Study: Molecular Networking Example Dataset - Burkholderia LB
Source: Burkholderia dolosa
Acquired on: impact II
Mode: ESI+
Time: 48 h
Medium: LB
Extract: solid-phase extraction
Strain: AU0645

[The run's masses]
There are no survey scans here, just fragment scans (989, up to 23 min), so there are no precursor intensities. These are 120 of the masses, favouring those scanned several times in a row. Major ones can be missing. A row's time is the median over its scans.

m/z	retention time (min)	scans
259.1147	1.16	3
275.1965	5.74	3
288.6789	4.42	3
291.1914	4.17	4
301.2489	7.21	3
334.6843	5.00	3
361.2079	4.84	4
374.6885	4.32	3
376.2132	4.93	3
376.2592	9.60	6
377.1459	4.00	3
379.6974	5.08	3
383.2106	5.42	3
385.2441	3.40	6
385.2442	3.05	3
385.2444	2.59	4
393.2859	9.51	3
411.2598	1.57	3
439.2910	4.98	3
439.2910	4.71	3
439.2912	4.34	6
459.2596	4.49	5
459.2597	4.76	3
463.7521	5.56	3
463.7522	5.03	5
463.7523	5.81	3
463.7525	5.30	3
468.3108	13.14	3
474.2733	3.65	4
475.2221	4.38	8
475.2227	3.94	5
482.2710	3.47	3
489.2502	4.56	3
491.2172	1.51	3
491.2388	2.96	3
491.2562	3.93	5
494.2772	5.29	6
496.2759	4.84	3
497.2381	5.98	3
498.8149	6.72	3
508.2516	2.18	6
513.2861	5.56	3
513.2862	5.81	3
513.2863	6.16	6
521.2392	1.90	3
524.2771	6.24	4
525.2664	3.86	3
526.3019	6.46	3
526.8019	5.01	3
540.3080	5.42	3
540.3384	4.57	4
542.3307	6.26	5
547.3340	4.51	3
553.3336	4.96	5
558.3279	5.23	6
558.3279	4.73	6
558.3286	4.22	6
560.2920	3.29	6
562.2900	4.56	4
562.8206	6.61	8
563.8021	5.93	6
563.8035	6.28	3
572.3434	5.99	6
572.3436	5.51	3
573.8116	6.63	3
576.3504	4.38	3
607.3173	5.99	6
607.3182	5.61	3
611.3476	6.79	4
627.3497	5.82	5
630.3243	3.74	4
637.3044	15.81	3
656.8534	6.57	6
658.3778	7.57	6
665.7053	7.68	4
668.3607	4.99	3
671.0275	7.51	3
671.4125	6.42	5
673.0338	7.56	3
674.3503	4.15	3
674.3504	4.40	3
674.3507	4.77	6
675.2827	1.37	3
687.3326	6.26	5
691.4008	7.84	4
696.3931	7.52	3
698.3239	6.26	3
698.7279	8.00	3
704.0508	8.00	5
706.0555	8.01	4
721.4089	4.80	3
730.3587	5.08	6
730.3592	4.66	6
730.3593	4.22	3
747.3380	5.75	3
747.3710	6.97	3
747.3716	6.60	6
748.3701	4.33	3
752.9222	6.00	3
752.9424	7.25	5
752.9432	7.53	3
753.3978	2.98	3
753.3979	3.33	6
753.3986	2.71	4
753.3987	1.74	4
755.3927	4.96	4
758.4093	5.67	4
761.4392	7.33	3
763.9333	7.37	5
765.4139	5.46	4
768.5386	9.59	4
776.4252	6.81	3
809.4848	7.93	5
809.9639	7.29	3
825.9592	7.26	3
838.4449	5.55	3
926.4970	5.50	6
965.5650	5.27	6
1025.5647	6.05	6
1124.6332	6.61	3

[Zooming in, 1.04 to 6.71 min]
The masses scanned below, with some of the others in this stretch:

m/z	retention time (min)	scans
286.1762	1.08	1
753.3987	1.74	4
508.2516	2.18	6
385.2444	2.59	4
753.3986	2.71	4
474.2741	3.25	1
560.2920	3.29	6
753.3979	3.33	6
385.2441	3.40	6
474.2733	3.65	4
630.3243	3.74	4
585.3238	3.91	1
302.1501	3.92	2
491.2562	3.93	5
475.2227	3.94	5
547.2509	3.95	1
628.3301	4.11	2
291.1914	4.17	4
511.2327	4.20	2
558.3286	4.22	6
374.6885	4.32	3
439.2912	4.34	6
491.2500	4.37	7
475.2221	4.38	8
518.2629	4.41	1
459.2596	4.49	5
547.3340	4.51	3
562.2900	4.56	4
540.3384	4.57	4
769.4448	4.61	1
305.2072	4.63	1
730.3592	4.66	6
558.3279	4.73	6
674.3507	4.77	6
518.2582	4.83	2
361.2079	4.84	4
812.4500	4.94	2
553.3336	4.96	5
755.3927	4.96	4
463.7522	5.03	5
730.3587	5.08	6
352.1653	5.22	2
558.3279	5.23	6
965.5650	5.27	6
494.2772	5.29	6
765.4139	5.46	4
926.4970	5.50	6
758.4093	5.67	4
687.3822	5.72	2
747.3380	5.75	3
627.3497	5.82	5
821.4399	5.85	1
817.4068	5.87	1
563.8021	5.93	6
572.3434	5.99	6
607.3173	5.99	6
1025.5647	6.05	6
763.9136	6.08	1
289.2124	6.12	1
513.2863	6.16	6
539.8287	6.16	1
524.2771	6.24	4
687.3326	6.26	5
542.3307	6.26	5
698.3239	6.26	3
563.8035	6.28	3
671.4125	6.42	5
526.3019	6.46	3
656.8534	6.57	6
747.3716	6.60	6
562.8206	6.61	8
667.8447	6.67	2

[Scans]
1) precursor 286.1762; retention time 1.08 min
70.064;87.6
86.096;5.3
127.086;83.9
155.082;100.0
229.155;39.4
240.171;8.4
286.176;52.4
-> Ion C13H24N3O4+, likely [M+H]+ of C13H23N3O4; structure open. Estimated probability 0.99. Class: Polypeptides.
Annotated peaks: m/z 70.064 C4H8N+; m/z 86.096 C5H12N+; m/z 127.086 C6H11N2O+; m/z 155.082 C7H11N2O2+; m/z 229.155 C11H21N2O3+ (C2H3NO lost); m/z 240.171 C12H22N3O2+ (CH2O2 lost); m/z 286.176 precursor

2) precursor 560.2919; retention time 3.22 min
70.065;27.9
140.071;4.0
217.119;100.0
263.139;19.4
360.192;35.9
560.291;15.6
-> Ion C24H42N5O10+, likely [M+H]+ of C24H41N5O10; structure open. Estimated probability 0.88. Class: Polypeptides. A better scan would help confirm this.
Structure candidates for C24H41N5O10 [M+H]+, most likely first: 0.08 CCC(C)C(NC(=O)C(CCC(=O)O)NC(=O)C(N)C(C)O)C(=O)N1CCCC1C(=O)NC(C(=O)O)C(C)O (in silico); 0.04 CC(C)CC(NC(=O)C(CCC(=O)O)NC(=O)C(N)C(C)O)C(=O)N1CCCC1C(=O)NC(C(=O)O)C(C)O (in silico); 0.88 none of these
Annotated peaks: m/z 70.065 C4H8N+; m/z 140.071 C7H10NO2+; m/z 217.119 C9H17N2O4+; m/z 263.139 C14H19N2O3+; m/z 560.291 precursor

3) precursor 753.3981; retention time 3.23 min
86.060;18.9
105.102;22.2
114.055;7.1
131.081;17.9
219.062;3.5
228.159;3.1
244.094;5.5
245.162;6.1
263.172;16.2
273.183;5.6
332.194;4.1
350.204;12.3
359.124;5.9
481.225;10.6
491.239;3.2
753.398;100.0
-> Small ions: 105.102 C4H13N2O+, 86.060 C4H8NO+. No confident formula. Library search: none.

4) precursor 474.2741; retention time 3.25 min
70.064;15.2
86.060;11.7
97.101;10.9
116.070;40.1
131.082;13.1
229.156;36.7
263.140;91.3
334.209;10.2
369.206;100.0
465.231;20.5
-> Small ions: 116.070 C5H10NO2+, 97.101 C7H13+, 86.060 C4H8NO+, 70.064 C4H8N+. Possible markers: 70.064 (proline immonium). Tentative formulas, best first: C29H36N3O3+, score 0.12. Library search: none.

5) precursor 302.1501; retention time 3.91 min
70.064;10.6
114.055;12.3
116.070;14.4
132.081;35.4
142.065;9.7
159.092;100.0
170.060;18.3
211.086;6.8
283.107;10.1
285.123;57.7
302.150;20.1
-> [M+H]+ of C16H19N3O3: trp-pro, NC(Cc1c[nH]c2ccccc12)C(=O)N1CCCC1C(=O)O, or an isomer much like it. Estimated probability 0.92. Class: Carboxylic acids and derivatives.
Annotated peaks: m/z 70.064 C4H8N+; m/z 114.055 C5H8NO2+; m/z 116.070 C5H10NO2+; m/z 132.081 C9H10N+; m/z 142.065 C10H8N+; m/z 159.092 C10H11N2+; m/z 170.060 C11H8NO+; m/z 211.086 C13H11N2O+ (C3H9NO2 lost); m/z 285.123 C16H17N2O3+ (NH3 lost); m/z 302.150 precursor

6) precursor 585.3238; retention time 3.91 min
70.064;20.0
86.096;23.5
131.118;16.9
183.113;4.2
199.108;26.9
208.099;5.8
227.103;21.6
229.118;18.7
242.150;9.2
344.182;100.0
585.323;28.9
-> Ion C26H45N6O9+, likely [M+H]+ of C26H44N6O9; structure open. Estimated probability 0.96. Class: Carboxylic acids and derivatives.
Structure candidates for C26H44N6O9 [M+H]+, most likely first: 0.11 CC(C)CC(N)C(=O)NC(CCC(N)=O)C(=O)N1CCCC1C(=O)NC(CCC(=O)O)C(=O)NC(C(=O)O)C(C)C (in silico); 0.07 CCC(C)C(N)C(=O)NC(CCC(N)=O)C(=O)N1CCCC1C(=O)NC(CCC(=O)O)C(=O)NC(C(=O)O)C(C)C (in silico); 0.82 none of these
Annotated peaks: m/z 70.064 C4H8N+; m/z 86.096 C5H12N+; m/z 131.118 C6H15N2O+; m/z 183.113 C9H15N2O2+; m/z 199.108 C9H15N2O3+; m/z 242.150 C11H20N3O3+; m/z 344.182 C15H26N3O6+; m/z 585.323 precursor

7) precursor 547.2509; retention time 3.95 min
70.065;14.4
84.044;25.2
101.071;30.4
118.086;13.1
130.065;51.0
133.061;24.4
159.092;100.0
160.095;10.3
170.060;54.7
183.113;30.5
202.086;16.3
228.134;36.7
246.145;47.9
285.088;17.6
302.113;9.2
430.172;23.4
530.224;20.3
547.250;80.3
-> Ion C25H35N6O8+, likely [M+H]+ of C25H34N6O8; structure open. Estimated probability 0.97. Class: Polypeptides.
Structure candidates for C25H34N6O8 [M+H]+, most likely first: 0.22 CC(C)C(NC(=O)C(CCC(N)=O)NC(=O)C(CC(=O)O)NC(=O)C(N)Cc1c[nH]c2ccccc12)C(=O)O (in silico); 0.78 none of these
Annotated peaks: m/z 70.065 C4H8N+; m/z 84.044 C4H6NO+; m/z 101.071 C4H9N2O+; m/z 118.086 C5H12NO2+; m/z 130.065 C9H8N+; m/z 133.061 C4H9N2O3+; m/z 159.092 C10H11N2+; m/z 170.060 C11H8NO+; m/z 183.113 C9H15N2O2+; m/z 202.086 C12H12NO2+; m/z 228.134 C10H18N3O3+; m/z 246.145 C10H20N3O4+; m/z 302.113 C15H16N3O4+; m/z 430.172 C20H24N5O6+; m/z 530.224 C25H32N5O8+ (NH3 lost); m/z 547.250 precursor

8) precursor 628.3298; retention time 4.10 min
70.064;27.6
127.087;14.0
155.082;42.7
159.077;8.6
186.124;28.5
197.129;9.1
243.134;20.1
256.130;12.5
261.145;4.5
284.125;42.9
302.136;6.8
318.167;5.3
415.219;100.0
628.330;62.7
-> Ion C27H46N7O10+, likely [M+H]+ of C27H45N7O10; structure open. Estimated probability 0.91. Class: Carboxylic acids and derivatives.
Annotated peaks: m/z 70.064 C4H8N+; m/z 127.087 C6H11N2O+; m/z 155.082 C7H11N2O2+; m/z 159.077 C6H11N2O3+; m/z 186.124 C8H16N3O2+; m/z 197.129 C10H17N2O2+; m/z 628.330 precursor

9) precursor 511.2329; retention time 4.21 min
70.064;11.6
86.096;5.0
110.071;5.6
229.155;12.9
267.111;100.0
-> The ion is C28H32N4NaO4+. Estimated probability 0.96. Class: Carboxylic acids and derivatives.
Annotated peaks: m/z 70.064 C4H8N+; m/z 86.096 C5H12N+; m/z 110.071 C5H8N3+

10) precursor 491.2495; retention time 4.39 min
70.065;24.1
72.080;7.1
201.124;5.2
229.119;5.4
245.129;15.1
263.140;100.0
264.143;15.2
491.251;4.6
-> The ion is C24H35N4O7+. Estimated probability 1.00. Class: Carboxylic acids and derivatives.
Annotated peaks: m/z 70.065 C4H8N+; m/z 72.080 C4H10N+; m/z 201.124 C9H17N2O3+; m/z 229.119 C10H17N2O4+; m/z 245.129 C14H17N2O2+; m/z 263.140 C14H19N2O3+; m/z 491.251 precursor

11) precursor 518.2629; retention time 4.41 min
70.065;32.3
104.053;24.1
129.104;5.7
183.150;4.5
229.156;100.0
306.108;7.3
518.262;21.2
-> Ion C22H40N5O7S+, likely [M+H]+ of C22H39N5O7S; structure open. Estimated probability 0.98.
Annotated peaks: m/z 70.065 C4H8N+; m/z 104.053 C4H10NS+; m/z 129.104 C6H13N2O+; m/z 183.150 C10H19N2O+; m/z 229.156 C11H21N2O3+; m/z 306.108 C6H20N5O7S+; m/z 518.262 precursor

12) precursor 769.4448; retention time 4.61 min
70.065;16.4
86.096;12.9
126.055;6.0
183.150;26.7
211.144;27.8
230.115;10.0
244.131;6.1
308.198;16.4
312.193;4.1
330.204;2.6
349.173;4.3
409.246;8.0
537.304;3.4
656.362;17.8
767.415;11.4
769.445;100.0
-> Small ions: 86.096 C5H12N+, 70.065 C4H8N+. Possible markers: 86.096 (leucine or isoleucine immonium), 70.065 (proline immonium). No confident formula. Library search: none.

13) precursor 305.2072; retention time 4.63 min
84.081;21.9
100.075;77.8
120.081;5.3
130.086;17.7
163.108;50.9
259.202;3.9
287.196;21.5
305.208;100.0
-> Ion C14H29N2O5+, likely [M+H]+ of C14H28N2O5; structure open. Estimated probability 0.97. Class: Carboxylic acids and derivatives.
Annotated peaks: m/z 84.081 C5H10N+; m/z 100.075 C5H10NO+; m/z 120.081 C8H10N+; m/z 130.086 C6H12NO2+; m/z 163.108 C6H15N2O3+; m/z 259.202 C13H27N2O3+ (CH2O2 lost); m/z 287.196 C14H27N2O4+ (H2O lost); m/z 305.208 precursor

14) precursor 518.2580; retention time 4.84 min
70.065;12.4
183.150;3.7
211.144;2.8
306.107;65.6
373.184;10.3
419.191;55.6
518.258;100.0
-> Ion C23H37N5NaO7+, likely [M+Na]+ of C23H37N5O7; structure open. Estimated probability 0.97. Class: Polypeptides.
Structure candidates for C23H37N5O7 [M+Na]+, most likely first: 0.15 CCC(C)C(NC(=O)C1CCCN1C(=O)CNC(=O)C1CCC(=O)N1)C(=O)NC(C(=O)O)C(C)C (in silico); 0.07 CC(C)CC(NC(=O)C1CCCN1C(=O)CNC(=O)C1CCC(=O)N1)C(=O)NC(C(=O)O)C(C)C (in silico); 0.78 none of these
Annotated peaks: m/z 70.065 C4H8N+; m/z 183.150 C10H19N2O+; m/z 518.258 precursor

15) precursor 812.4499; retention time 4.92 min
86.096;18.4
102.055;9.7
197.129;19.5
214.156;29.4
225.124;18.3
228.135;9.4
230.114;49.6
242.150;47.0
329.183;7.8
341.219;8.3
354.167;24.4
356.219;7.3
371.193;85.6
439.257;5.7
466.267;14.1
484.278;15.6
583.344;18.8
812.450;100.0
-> Ion C36H62N9O12+, likely [M+H]+ of C36H61N9O12; structure open. Estimated probability 0.95. Class: Carboxylic acids and derivatives.
Annotated peaks: m/z 86.096 C5H12N+; m/z 102.055 C4H8NO2+; m/z 197.129 C10H17N2O2+; m/z 214.156 C10H20N3O2+; m/z 225.124 C11H17N2O3+; m/z 228.135 C10H18N3O3+; m/z 242.150 C11H20N3O3+; m/z 812.450 precursor

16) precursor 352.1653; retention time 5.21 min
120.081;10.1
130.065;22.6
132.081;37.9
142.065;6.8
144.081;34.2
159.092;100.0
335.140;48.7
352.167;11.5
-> Neutral formula C20H21N3O3 ([M+H]+); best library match Trp-Phe, SMILES NC(Cc1c[nH]c2ccccc12)C(=O)NC(Cc1ccccc1)C(=O)O. (Organic acids and derivatives / Carboxylic acids and derivatives).
Annotated peaks: m/z 120.081 C8H10N+ phenylalanine immonium; m/z 130.065 C9H8N+ indolylmethyl (quinolinium); m/z 132.081 C9H10N+ from *Cc1c[nH]c2ccccc12; m/z 142.065 C10H8N+; m/z 144.081 C10H10N+; m/z 159.092 C10H11N2+ tryptophan immonium; m/z 335.140 C20H19N2O3+ (NH3 lost); m/z 352.167 precursor

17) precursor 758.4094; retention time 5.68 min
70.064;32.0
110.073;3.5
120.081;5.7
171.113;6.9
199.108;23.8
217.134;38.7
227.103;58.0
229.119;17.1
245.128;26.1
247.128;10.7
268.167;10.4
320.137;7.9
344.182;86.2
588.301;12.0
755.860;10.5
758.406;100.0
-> Ion C37H56N7O10+, likely [M+H]+ of C37H55N7O10; structure open. Estimated probability 0.96. Class: Carboxylic acids and derivatives.
Structure candidates for C37H55N7O10 [M+H]+, most likely first: 0.19 CC(NC(=O)C(N)C(C)C)C(=O)N1CCCC1C(=O)NC(Cc1ccccc1)C(=O)N1CCCC1C(=O)NC(CCC(=O)O)C(=O)NC(C(=O)O)C(C)C (in silico); 0.81 none of these
Annotated peaks: m/z 70.064 C4H8N+; m/z 120.081 C8H10N+; m/z 171.113 C8H15N2O2+; m/z 199.108 C9H15N2O3+; m/z 217.134 C13H17N2O+; m/z 245.128 C14H17N2O2+; m/z 268.167 C13H22N3O3+; m/z 758.406 precursor

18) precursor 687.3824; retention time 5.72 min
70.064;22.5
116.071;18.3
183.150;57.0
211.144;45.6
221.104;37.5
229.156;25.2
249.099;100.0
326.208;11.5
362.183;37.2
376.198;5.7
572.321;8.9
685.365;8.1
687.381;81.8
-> Ion C33H51N8O8+, likely [M+H]+ of C33H50N8O8; structure open. Estimated probability 0.92. Class: Polypeptides.
Annotated peaks: m/z 70.064 C4H8N+; m/z 116.071 C5H10NO2+; m/z 183.150 C10H19N2O+; m/z 211.144 C11H19N2O2+; m/z 229.156 C11H21N2O3+; m/z 687.381 precursor

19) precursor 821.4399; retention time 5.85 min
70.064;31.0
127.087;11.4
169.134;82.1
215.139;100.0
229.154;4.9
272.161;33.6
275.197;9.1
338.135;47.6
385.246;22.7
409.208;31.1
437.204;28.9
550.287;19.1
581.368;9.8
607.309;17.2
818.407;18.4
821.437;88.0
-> Ion C38H61N8O12+, likely [M+H]+ of C38H60N8O12; structure open. Estimated probability 0.93. Class: Polypeptides.
Structure candidates for C38H60N8O12 [M+H]+, most likely first: 0.19 CC(C)CC(NC(=O)C(NC(=O)C1CCCN1C(=O)C(CCC(=O)O)NC(=O)C1CCC(=O)N1)C(C)C)C(=O)NCC(=O)N1CCCC1C(=O)NC(C(=O)O)C(C)C (in silico); 0.81 none of these
Annotated peaks: m/z 70.064 C4H8N+; m/z 127.087 C6H11N2O+; m/z 169.134 C9H17N2O+; m/z 215.139 C10H19N2O3+; m/z 229.154 C11H21N2O3+; m/z 821.437 precursor

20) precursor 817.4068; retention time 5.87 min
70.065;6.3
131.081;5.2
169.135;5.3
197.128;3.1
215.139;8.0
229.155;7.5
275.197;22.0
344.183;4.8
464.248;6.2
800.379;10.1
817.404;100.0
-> Ion C36H58N8NaO12+, likely [M+Na]+ of C36H58N8O12; structure open. Another ion of the same compound would help confirm this. Estimated probability 0.83.
Annotated peaks: m/z 70.065 C4H8N+; m/z 131.081 C5H11N2O2+; m/z 169.135 C9H17N2O+; m/z 800.379 C36H55N7NaO12+ (NH3 lost); m/z 817.404 precursor

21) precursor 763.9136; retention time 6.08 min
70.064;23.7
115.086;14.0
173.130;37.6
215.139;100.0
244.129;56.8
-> Small ions: 115.086 C5H11N2O+, 70.064 C4H8N+. Possible markers: 70.064 (proline immonium). No confident formula. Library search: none.

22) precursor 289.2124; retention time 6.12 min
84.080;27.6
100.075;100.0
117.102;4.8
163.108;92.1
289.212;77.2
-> Ion C14H29N2O4+, likely [M+H]+ of C14H28N2O4; structure open. Estimated probability 0.97. Class: Carboxylic acids and derivatives.
Annotated peaks: m/z 84.080 C5H10N+; m/z 100.075 C5H10NO+; m/z 117.102 C5H13N2O+; m/z 163.108 C6H15N2O3+; m/z 289.212 precursor

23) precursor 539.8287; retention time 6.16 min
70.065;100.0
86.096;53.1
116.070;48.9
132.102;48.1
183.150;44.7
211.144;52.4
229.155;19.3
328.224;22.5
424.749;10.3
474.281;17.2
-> Small ions: 116.070 C5H10NO2+, 86.096 C5H12N+, 70.065 C4H8N+. Possible markers: 86.096 (leucine or isoleucine immonium), 70.065 (proline immonium). No confident formula. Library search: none.

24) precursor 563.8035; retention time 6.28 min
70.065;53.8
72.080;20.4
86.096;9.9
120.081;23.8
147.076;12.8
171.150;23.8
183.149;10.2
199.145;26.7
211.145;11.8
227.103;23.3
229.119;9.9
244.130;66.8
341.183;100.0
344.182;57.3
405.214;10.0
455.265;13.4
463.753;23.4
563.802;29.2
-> Small ions: 86.096 C5H12N+, 72.080 C4H10N+, 70.065 C4H8N+. Possible markers: 70.065 (proline immonium). No confident formula. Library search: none.

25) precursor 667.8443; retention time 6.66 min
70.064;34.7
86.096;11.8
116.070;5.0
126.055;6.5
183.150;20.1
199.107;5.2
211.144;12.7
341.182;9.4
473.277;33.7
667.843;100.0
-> Small ions: 116.070 C5H10NO2+, 86.096 C5H12N+, 70.064 C4H8N+. Possible markers: 86.096 (leucine or isoleucine immonium), 70.064 (proline immonium). No confident formula. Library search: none.

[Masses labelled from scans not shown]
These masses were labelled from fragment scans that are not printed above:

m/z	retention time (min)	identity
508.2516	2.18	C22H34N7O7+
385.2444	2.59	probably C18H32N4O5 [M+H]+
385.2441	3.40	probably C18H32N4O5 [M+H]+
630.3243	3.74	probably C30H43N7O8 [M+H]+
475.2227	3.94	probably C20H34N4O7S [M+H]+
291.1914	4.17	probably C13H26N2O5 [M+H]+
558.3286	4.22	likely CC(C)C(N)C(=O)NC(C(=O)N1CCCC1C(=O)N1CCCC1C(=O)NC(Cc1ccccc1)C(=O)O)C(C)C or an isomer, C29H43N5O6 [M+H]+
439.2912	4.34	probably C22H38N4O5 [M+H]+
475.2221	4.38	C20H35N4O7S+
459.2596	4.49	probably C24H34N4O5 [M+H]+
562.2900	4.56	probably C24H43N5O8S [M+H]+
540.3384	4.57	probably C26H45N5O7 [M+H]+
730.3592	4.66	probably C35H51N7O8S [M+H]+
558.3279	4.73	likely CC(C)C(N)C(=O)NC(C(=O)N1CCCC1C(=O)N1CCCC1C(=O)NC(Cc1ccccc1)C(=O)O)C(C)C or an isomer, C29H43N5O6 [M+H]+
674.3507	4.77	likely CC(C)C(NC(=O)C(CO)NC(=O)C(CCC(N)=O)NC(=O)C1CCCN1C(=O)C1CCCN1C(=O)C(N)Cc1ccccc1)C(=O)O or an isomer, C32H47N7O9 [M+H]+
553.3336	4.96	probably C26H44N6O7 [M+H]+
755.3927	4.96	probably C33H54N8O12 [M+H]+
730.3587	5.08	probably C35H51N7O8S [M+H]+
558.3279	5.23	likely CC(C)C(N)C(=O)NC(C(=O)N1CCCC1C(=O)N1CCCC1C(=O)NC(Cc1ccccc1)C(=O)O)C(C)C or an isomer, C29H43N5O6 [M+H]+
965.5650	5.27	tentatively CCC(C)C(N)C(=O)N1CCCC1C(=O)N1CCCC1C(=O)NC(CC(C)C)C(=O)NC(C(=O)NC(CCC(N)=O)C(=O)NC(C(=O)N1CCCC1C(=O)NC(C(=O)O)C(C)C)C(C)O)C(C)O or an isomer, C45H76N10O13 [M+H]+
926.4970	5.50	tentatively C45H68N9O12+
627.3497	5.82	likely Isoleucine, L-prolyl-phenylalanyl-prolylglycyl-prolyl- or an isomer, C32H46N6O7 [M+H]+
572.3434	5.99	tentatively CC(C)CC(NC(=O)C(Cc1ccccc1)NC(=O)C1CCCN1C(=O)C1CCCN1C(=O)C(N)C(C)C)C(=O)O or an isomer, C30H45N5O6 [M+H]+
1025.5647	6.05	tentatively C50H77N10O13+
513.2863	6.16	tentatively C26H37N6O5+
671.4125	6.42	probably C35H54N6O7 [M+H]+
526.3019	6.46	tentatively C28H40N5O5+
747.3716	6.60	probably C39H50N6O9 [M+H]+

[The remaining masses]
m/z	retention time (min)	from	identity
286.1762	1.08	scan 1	probably C13H23N3O4 [M+H]+
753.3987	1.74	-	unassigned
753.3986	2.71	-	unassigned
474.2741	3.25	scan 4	unassigned
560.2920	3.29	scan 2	probably C24H41N5O10 [M+H]+
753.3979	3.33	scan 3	unassigned
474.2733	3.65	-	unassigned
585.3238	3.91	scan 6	probably C26H44N6O9 [M+H]+
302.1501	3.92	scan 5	trp-pro or an isomer, C16H19N3O3 [M+H]+
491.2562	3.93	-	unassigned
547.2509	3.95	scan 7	probably C25H34N6O8 [M+H]+
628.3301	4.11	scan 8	probably C27H45N7O10 [M+H]+
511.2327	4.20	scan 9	C28H32N4NaO4+
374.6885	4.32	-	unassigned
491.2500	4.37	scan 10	C24H35N4O7+
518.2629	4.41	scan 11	probably C22H39N5O7S [M+H]+
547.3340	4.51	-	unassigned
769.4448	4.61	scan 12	unassigned
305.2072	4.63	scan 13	probably C14H28N2O5 [M+H]+
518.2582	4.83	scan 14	probably C23H37N5O7 [M+Na]+
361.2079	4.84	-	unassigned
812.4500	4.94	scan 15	probably C36H61N9O12 [M+H]+
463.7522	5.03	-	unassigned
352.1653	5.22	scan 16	putatively Trp-Phe, C20H21N3O3 [M+H]+
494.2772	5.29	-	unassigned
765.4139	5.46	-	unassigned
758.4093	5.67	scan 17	probably C37H55N7O10 [M+H]+
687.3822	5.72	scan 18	probably C33H50N8O8 [M+H]+
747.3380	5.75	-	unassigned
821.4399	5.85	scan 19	probably C38H60N8O12 [M+H]+
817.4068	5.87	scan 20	probably C36H58N8O12 [M+Na]+
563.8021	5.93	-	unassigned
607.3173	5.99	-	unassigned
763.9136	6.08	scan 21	unassigned
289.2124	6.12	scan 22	probably C14H28N2O4 [M+H]+
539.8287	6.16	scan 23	unassigned
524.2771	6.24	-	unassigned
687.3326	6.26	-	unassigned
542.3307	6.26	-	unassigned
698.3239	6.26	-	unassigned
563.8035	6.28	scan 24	unassigned
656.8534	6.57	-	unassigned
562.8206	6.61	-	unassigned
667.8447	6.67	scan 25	unassigned